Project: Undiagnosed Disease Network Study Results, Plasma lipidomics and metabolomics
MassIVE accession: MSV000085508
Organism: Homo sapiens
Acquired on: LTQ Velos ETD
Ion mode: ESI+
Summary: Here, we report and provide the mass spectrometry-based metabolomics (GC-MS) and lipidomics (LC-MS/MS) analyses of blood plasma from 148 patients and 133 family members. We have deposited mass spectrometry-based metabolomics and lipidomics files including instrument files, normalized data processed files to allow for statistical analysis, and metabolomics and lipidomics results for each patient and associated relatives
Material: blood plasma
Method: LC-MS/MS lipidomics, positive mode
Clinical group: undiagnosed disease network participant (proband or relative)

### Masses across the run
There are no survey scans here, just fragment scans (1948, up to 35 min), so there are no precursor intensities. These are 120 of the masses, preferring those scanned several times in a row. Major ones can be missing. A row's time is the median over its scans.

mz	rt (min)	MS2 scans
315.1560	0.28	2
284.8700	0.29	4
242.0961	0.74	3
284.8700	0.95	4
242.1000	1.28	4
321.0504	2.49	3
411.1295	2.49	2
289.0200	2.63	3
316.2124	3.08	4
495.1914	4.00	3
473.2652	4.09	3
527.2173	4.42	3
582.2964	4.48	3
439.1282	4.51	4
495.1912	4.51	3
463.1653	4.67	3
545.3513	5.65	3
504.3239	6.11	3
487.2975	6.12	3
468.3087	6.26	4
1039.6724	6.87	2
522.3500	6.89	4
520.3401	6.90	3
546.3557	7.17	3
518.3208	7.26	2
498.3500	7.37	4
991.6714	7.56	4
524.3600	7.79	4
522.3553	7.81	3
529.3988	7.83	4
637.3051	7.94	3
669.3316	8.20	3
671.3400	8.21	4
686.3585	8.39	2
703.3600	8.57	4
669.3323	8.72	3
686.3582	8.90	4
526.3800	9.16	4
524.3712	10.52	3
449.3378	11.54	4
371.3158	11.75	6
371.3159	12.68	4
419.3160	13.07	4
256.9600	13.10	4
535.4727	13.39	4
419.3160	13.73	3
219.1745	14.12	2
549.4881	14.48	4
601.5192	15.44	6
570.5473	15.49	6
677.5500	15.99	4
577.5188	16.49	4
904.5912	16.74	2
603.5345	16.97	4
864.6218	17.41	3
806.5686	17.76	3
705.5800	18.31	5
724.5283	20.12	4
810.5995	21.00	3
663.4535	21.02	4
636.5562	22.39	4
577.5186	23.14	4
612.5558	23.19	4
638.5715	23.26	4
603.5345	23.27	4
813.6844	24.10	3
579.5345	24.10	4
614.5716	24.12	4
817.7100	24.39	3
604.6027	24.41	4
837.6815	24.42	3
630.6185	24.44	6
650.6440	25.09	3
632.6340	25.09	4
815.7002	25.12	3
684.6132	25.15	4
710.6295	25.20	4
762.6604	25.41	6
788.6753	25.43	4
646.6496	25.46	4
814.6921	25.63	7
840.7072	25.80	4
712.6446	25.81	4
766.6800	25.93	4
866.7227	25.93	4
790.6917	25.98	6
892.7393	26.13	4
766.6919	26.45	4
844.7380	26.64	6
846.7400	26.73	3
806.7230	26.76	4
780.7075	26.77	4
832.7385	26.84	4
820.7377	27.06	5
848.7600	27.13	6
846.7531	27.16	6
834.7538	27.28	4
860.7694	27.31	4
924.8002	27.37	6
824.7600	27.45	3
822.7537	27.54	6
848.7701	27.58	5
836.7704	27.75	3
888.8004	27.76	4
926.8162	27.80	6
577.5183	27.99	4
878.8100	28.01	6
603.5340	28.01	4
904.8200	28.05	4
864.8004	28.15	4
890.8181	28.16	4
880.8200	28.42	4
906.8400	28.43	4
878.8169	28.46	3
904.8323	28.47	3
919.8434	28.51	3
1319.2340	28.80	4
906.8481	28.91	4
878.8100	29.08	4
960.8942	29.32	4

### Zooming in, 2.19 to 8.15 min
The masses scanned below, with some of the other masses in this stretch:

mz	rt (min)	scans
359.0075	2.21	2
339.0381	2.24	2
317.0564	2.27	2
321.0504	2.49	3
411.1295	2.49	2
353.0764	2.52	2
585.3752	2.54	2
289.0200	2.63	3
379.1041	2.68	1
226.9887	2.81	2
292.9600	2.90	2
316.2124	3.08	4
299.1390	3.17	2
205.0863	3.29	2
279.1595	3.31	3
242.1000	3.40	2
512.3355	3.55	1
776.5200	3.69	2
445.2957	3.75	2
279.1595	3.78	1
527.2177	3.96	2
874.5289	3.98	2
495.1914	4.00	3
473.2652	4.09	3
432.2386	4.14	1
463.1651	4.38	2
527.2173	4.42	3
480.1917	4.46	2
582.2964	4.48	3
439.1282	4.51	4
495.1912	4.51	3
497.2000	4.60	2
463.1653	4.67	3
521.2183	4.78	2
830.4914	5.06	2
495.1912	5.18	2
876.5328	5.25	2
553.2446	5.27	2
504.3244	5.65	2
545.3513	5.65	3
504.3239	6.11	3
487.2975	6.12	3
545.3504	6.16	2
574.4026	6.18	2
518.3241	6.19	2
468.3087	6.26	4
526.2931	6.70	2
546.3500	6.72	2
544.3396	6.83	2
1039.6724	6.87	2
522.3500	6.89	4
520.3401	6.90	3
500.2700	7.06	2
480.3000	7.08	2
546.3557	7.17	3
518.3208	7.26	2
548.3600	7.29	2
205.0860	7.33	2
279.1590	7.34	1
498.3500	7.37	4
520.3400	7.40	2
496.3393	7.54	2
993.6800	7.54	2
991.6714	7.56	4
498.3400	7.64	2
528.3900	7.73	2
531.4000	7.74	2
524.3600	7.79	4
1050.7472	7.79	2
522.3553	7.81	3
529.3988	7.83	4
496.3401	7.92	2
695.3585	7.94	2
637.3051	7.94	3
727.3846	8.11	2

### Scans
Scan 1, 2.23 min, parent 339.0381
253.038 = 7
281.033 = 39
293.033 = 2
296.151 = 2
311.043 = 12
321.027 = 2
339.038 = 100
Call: Likely metal adduct ion.

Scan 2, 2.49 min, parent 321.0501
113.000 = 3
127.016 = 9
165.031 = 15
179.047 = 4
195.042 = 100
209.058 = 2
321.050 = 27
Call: Tentative formulas, best first: C8H19O9P2+, score 0.78; C14H15ClNaO5+, score 0.14. Top candidate: [M+H]+ of C8H18O9P2. Assuming C8H19O9P2+: fragment formulas: 195.042 C6H12O5P+, 165.031 C5H10O4P+, 127.016 C2H8O4P+.

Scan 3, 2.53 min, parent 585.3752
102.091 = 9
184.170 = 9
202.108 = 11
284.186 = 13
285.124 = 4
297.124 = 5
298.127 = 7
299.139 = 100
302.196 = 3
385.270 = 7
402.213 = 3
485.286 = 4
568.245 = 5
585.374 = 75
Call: Low-mass fragments fit 102.091 C5H12NO+. Tentative formulas, best first: C30H53N2O9+, score 0.24.

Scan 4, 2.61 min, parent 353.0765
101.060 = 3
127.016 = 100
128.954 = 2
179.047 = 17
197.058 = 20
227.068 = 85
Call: C9H23O10P2+; most likely C9H22O10P2 as [M+H]+. No structure assigned.
Peak assignments:
- 227.068 C7H16O6P+
- 197.058 C6H14O5P+
- 179.047 C6H12O4P+
- 127.016 C2H8O4P+
Possible structures for C9H22O10P2 [M+H]+ (probability):
- COP(=O)(OC)OCC(CO)(CO)COP(=O)(OC)OC (in silico) (18%)
- not listed (82%)

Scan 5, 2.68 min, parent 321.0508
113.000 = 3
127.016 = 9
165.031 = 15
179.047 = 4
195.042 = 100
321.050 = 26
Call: Tentative formulas, best first: C8H19O9P2+, score 0.18.

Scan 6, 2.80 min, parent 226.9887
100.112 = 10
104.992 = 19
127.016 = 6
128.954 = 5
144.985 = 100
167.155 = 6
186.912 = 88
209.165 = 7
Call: Reads as salt cluster ion (C4H7O5Na4+). This scan alone may not settle the call.

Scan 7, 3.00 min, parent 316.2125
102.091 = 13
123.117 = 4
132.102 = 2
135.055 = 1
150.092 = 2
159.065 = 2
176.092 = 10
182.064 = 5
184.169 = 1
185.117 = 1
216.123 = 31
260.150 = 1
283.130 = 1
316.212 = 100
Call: Tentatively COC(=O)CCC(=O)OCCN1C(C)(C)CC(O)CC1(C)C (C16H29NO5, [M+H]+).
Peak assignments:
- 316.212 precursor
- 216.123 C10H18NO4+
- 185.117 C10H17O3+
- 176.092 C7H14NO4+
- 159.065 C7H11O4+
- 150.092 C9H12NO+
- 132.102 C6H14NO2+
- 123.117 C9H15+
- 102.091 C5H12NO+
Possible structures for C16H29NO5 [M+H]+ (probability):
- COC(=O)CCC(=O)OCCN1C(C)(C)CC(O)CC1(C)C (61%)
- C=C(CC(=O)OC)OOCCN1C(C)(C)CC(O)CC1(C)C (6%)
- COC(=O)CCC(=O)OCCN1C(C)(C)CCC(O)C1(C)C (3%)
- not listed (30%)

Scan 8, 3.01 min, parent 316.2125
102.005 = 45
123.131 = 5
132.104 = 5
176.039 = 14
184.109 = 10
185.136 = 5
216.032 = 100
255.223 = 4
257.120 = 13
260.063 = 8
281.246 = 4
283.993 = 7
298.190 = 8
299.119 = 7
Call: Composition C16H30NO5+; not identified further. This scan alone may not settle the call. Some main peaks are unassigned, so the spectrum may be mixed.

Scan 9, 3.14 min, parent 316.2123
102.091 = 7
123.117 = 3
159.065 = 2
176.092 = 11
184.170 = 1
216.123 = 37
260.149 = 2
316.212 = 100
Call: Tentatively COC(=O)CCC(=O)OCCN1C(C)(C)CC(O)CC1(C)C (C16H29NO5, [M+H]+).
Peak assignments:
- 316.212 precursor
- 260.149 C12H22NO5+ loss of C4H8
- 216.123 C10H18NO4+
- 176.092 C7H14NO4+
- 159.065 C7H11O4+
- 123.117 C9H15+
- 102.091 C5H12NO+
Possible structures for C16H29NO5 [M+H]+ (probability):
- COC(=O)CCC(=O)OCCN1C(C)(C)CC(O)CC1(C)C (65%)
- C=C(CC(=O)OC)OOCCN1C(C)(C)CC(O)CC1(C)C (6%)
- COC(=O)CCC(=O)OCCN1C(C)(C)CCC(O)C1(C)C (3%)
- not listed (26%)

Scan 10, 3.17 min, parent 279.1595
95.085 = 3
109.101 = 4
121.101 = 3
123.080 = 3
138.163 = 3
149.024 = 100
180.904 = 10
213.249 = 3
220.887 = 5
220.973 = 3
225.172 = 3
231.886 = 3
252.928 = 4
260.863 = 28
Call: C16H23O4+; most likely C16H22O4 as [M+H]+. No structure assigned. Class: Benzene and substituted derivatives.
Peak assignments:
- 149.024 C8H5O3+

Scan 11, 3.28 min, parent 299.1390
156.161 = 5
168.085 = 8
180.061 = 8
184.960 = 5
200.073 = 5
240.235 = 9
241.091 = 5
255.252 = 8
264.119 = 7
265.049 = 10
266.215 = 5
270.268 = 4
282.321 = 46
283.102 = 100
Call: Tentative composition C17H19N2O3+. This scan alone may not settle the call. Some main peaks are unassigned, so the spectrum may be mixed.

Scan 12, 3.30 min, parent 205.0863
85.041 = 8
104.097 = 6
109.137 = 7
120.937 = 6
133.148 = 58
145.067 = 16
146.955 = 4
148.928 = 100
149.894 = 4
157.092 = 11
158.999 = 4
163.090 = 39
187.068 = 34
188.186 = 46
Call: Tentative composition C12H13O3+. This scan alone may not settle the call. Some main peaks are unassigned, so the spectrum may be mixed.

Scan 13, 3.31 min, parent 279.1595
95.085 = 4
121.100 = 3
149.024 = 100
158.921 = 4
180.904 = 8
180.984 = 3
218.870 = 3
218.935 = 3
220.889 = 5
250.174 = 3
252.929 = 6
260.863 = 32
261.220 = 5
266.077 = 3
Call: C16H23O4+; most likely C16H22O4 as [M+H]+. No structure assigned. Class: Benzene and substituted derivatives. This scan alone may not settle the call.
Peak assignments:
- 149.024 C8H5O3+
Possible structures for C16H22O4 [M+H]+ (probability):
- Dibutyl phthalate, CCCCOC(=O)c1ccccc1C(=O)OCCCC (25%)
- Diisobutyl phthalate, CC(C)COC(=O)c1ccccc1C(=O)OCC(C)C (6%)
- Octyl hydrogen phthalate, CCCCCCCCOC(=O)c1ccccc1C(=O)O (6%)
- not listed (63%)

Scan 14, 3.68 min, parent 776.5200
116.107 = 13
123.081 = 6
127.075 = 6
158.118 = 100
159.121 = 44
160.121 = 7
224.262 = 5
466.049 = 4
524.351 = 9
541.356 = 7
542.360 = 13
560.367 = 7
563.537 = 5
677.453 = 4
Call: Low-mass fragments fit 158.118 C8H16NO2+, 127.075 C7H11O2+, 123.081 C8H11O+, 116.107 C6H14NO+.

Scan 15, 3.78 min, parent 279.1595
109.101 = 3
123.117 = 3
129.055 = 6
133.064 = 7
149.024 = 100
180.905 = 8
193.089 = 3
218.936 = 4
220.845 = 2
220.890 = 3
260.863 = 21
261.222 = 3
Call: C16H23O4+; most likely C16H22O4 as [M+H]+. No structure assigned. Class: Benzene and substituted derivatives.
Peak assignments:
- 149.024 C8H5O3+
- 133.064 C9H9O+
- 129.055 C6H9O3+

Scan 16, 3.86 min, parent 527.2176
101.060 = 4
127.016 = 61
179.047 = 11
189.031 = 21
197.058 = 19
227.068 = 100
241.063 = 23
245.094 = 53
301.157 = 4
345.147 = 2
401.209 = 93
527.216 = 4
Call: C22H41O10P2+; most likely C22H40O10P2 as [M+H]+. No structure assigned.
Peak assignments:
- 527.216 precursor
- 401.209 C20H34O6P+
- 245.094 C11H18O4P+
- 241.063 C11H14O4P+
- 227.068 C7H16O6P+
- 197.058 C6H14O5P+
- 189.031 C7H10O4P+
- 179.047 C6H12O4P+
- 127.016 C2H8O4P+
- 101.060 C5H9O2+
Possible structures for C22H40O10P2 [M+H]+ (probability):
- COP(=O)(OC)OCC(CO)(CO)COP(=O)(OC)Oc1ccc(C(C)(C)C)cc1C(C)(C)C (in silico) (14%)
- not listed (86%)

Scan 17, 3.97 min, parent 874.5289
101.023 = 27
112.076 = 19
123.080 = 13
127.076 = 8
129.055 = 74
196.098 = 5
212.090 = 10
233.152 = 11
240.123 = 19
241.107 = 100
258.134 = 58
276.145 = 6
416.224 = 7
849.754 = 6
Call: Low-mass fragments fit 129.055 C6H9O3+, 127.076 C7H11O2+, 112.076 C6H10NO+, 101.023 C4H5O3+.

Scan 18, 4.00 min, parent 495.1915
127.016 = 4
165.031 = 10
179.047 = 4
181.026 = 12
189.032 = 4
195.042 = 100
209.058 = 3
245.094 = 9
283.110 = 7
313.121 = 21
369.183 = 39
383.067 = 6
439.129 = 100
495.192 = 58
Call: Precursor loses C4H8 to 439.129. Tentative formulas, best first: C21H37O9P2+, score 0.44.

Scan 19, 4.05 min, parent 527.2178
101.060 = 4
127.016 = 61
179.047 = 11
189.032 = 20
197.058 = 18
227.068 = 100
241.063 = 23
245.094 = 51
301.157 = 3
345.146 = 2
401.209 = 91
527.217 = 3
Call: C22H41O10P2+; most likely C22H40O10P2 as [M+H]+. No structure assigned.
Peak assignments:
- 527.217 precursor
- 401.209 C20H34O6P+
- 245.094 C11H18O4P+
- 241.063 C11H14O4P+
- 227.068 C7H16O6P+
- 197.058 C6H14O5P+
- 189.032 C7H10O4P+
- 179.047 C6H12O4P+
- 127.016 C2H8O4P+
Possible structures for C22H40O10P2 [M+H]+ (probability):
- COP(=O)(OC)OCC(CO)(CO)COP(=O)(OC)Oc1ccc(C(C)(C)C)cc1C(C)(C)C (in silico) (14%)
- not listed (86%)

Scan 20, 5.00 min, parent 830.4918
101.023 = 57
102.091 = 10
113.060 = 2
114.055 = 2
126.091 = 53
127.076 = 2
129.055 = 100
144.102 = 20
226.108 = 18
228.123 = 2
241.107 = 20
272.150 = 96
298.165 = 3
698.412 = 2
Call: Low-mass fragments fit 144.102 C7H14NO2+, 129.055 C6H9O3+, 126.091 C7H12NO+, 102.091 C5H12NO+, 101.023 C4H5O3+.

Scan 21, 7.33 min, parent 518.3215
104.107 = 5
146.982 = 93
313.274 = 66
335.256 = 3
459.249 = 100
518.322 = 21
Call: A weak lead: LPC 16:0, C24H50NO7P, [M+Na]+.
Peak assignments:
- 518.322 precursor
- 459.249 C21H41NaO7P+ loss of C3H9N
- 313.274 C19H37O3+
- 146.982 C2H5NaO4P+
- 104.107 C5H14NO+

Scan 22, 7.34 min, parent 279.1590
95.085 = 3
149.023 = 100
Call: Tentatively Dibutyl phthalate, CCCCOC(=O)c1ccccc1C(=O)OCCCC or a related isomer (C16H22O4, [M+H]+). Class: Benzene and substituted derivatives.
Peak assignments:
- 149.023 C8H5O3+

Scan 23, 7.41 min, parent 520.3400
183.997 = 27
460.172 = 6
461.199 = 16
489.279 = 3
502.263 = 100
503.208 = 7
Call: Composition C26H51NO7P+; not identified further. This scan alone may not settle the call. Some main peaks are unassigned, so the spectrum may be mixed.

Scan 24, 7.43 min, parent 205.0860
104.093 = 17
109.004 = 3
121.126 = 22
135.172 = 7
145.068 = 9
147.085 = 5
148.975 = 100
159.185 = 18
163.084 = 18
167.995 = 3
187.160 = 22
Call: Tentative composition C12H13O3+. This scan alone may not settle the call. Some main peaks are unassigned, so the spectrum may be mixed.

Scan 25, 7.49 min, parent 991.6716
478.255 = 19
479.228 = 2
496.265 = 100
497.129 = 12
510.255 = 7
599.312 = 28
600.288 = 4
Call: Composition C48H101N2O14P2+; not identified further. This scan alone may not settle the call.

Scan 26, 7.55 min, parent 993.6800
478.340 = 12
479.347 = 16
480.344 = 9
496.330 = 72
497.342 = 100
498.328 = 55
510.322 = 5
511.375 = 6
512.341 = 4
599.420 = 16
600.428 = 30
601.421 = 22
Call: Tentative composition C48H101N2O14P2+. The selected precursor is its M+2 isotope peak.

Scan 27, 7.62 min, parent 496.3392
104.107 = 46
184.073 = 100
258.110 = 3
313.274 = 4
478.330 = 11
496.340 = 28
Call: Lipid: LPC 16:0 (C24H50NO7P, [M+H]+).
Peak assignments:
- 496.340 precursor
- 478.330 C24H49NO6P+ loss of H2O
- 313.274 C19H37O3+
- 184.073 C5H15NO4P+
- 104.107 C5H14NO+

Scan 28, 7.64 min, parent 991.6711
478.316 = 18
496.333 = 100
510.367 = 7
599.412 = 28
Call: Appears at about the same time as scan 27, and together they fit one molecule, C24H50NO7P, as [M+H]+ there and [2M+H]+ here. The ion is then C48H101N2O14P2+.
Peak assignments:
- 599.412 C28H59N2O11+
- 478.316 C27H44NO6+

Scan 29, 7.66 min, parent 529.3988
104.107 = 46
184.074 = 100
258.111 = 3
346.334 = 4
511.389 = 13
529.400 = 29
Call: Precursor loses H2O to 511.389. Low-mass fragments fit 104.107 C5H14NO+. Tentative formulas, best first: C25H58N2O7P+, score 0.36.

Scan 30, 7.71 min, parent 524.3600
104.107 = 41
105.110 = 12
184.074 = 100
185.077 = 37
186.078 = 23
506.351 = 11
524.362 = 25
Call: Tentative composition C26H53NO7P+. The selected precursor is its M+2 isotope peak.

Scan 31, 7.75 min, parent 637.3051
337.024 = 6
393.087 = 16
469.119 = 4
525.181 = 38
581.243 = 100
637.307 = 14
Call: Precursor loses C4H8 to 581.243. Tentative formulas, best first: C29H49O15+, score 0.70. Top candidate: [M+H]+ of C29H48O15. Assuming C29H49O15+: assigned product ions: 581.243 C25H41O15+, 525.181 C21H33O15+, 469.119 C17H25O15+, 393.087 C11H21O15+.

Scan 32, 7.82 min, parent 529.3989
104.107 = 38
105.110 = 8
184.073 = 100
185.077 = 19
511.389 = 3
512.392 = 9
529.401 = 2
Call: Low-mass fragments fit 104.107 C5H14NO+. Tentative formulas, best first: C25H58N2O7P+, score 0.27.

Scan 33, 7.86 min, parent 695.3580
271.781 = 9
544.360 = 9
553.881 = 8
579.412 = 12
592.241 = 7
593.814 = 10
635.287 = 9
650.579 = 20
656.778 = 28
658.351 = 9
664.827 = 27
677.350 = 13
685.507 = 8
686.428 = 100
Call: Tentative composition C35H57N2O8P2+. Another ion of the same compound would help confirm this. Some main peaks are unassigned, so the spectrum may be mixed.

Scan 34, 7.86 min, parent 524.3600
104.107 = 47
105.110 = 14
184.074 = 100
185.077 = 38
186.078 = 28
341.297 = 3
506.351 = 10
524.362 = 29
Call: Tentative composition C26H53NO7P+. The selected precursor is its M+2 isotope peak.

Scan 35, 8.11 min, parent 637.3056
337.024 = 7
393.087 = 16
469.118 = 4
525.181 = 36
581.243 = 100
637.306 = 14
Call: Tentative composition C33H51O8P2+. Another ion of the same compound would help confirm this.
Peak assignments:
- 637.306 precursor
- 581.243 C29H43O8P2+ loss of C4H8
- 525.181 C25H35O8P2+
- 393.087 C15H23O8P2+
- 337.024 C11H15O8P2+

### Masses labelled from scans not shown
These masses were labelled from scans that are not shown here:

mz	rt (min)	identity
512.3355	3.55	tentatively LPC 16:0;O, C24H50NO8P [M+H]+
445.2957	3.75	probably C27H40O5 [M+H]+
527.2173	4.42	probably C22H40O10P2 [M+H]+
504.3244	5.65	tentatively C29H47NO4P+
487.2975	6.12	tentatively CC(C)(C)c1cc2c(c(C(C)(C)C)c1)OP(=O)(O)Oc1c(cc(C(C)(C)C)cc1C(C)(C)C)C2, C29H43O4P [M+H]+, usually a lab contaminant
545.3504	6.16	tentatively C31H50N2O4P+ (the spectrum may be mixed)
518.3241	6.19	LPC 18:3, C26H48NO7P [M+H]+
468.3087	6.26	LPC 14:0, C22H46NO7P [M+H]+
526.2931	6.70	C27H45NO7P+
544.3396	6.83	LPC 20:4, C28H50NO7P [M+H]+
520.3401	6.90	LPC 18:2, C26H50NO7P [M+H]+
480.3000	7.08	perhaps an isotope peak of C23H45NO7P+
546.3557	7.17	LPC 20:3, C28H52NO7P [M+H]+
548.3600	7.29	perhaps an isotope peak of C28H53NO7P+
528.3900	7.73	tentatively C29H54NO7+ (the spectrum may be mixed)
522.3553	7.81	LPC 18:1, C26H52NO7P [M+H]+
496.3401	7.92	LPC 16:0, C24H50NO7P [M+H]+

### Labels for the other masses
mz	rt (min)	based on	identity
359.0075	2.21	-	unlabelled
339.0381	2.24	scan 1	probably a metal adduct ion
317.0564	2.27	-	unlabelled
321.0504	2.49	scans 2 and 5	unlabelled
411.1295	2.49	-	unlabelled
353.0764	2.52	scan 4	probably C9H22O10P2 [M+H]+
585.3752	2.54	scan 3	unlabelled
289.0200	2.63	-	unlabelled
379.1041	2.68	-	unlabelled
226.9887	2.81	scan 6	probably a salt cluster ion
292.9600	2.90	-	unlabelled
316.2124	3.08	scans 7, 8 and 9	tentatively COC(=O)CCC(=O)OCCN1C(C)(C)CC(O)CC1(C)C, C16H29NO5 [M+H]+, usually a lab contaminant
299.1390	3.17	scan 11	tentatively C17H19N2O3+ (the spectrum may be mixed)
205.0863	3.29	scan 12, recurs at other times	tentatively C12H13O3+ (the spectrum may be mixed) (perhaps background, or a peak's tail)
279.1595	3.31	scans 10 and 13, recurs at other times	probably C16H22O4 [M+H]+ (perhaps background, or a peak's tail)
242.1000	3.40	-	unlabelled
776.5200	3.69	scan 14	unlabelled
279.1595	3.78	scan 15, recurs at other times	probably C16H22O4 [M+H]+ (perhaps background, or a peak's tail)
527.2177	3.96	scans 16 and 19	probably C22H40O10P2 [M+H]+
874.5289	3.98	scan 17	unlabelled
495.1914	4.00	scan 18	unlabelled
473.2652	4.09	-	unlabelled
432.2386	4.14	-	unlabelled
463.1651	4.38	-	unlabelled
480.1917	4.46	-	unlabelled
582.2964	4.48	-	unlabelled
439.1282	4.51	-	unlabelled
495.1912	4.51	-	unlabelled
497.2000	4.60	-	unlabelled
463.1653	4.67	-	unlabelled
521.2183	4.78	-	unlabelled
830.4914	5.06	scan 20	unlabelled
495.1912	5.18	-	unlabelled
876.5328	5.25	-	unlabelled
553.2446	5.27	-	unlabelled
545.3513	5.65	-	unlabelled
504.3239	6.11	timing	probably [M+NH4]+ of the molecule that gives 487.2975 (C29H43O4P), usually a lab contaminant
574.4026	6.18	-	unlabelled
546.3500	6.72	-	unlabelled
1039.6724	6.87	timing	probably [2M+H]+ of the molecule that gives 520.3401 (LPC 18:2)
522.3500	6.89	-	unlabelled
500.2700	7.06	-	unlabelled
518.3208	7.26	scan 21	tentatively LPC 16:0, C24H50NO7P [M+Na]+
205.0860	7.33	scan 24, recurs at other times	tentatively C12H13O3+ (the spectrum may be mixed) (perhaps background, or a peak's tail)
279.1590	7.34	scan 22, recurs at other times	tentatively Dibutyl phthalate or an isomer, C16H22O4 [M+H]+, usually a lab contaminant (perhaps background, or a peak's tail)
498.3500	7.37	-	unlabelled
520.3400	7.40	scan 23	probably C26H51NO7P+ (the spectrum may be mixed)
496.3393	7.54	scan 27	LPC 16:0, C24H50NO7P [M+H]+
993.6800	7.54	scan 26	perhaps an isotope peak of C48H101N2O14P2+
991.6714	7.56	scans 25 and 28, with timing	probably [2M+H]+ of the molecule that gives 496.3393 (LPC 16:0)
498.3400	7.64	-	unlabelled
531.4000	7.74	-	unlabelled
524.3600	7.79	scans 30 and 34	perhaps an isotope peak of C26H53NO7P+
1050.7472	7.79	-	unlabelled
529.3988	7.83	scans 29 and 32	unlabelled
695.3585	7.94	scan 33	tentatively C35H57N2O8P2+ (the spectrum may be mixed)
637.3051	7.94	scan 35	tentatively C33H51O8P2+
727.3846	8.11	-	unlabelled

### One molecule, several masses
- At 6.12 min, 2 masses probably come from one molecule, tentatively CC(C)(C)c1cc2c(c(C(C)(C)C)c1)OP(=O)(O)Oc1c(cc(C(C)(C)C)cc1C(C)(C)C)C2 (C29H43O4P), usually a lab contaminant: 487.2975 [M+H]+ and 504.3239 [M+NH4]+.
- At 6.90 min, 2 masses probably come from one molecule, LPC 18:2 (C26H50NO7P): 520.3401 [M+H]+ and 1039.6724 [2M+H]+.
- At 7.54 min, 2 masses probably come from one molecule, LPC 16:0 (C24H50NO7P): 496.3393 [M+H]+ and 991.6714 [2M+H]+.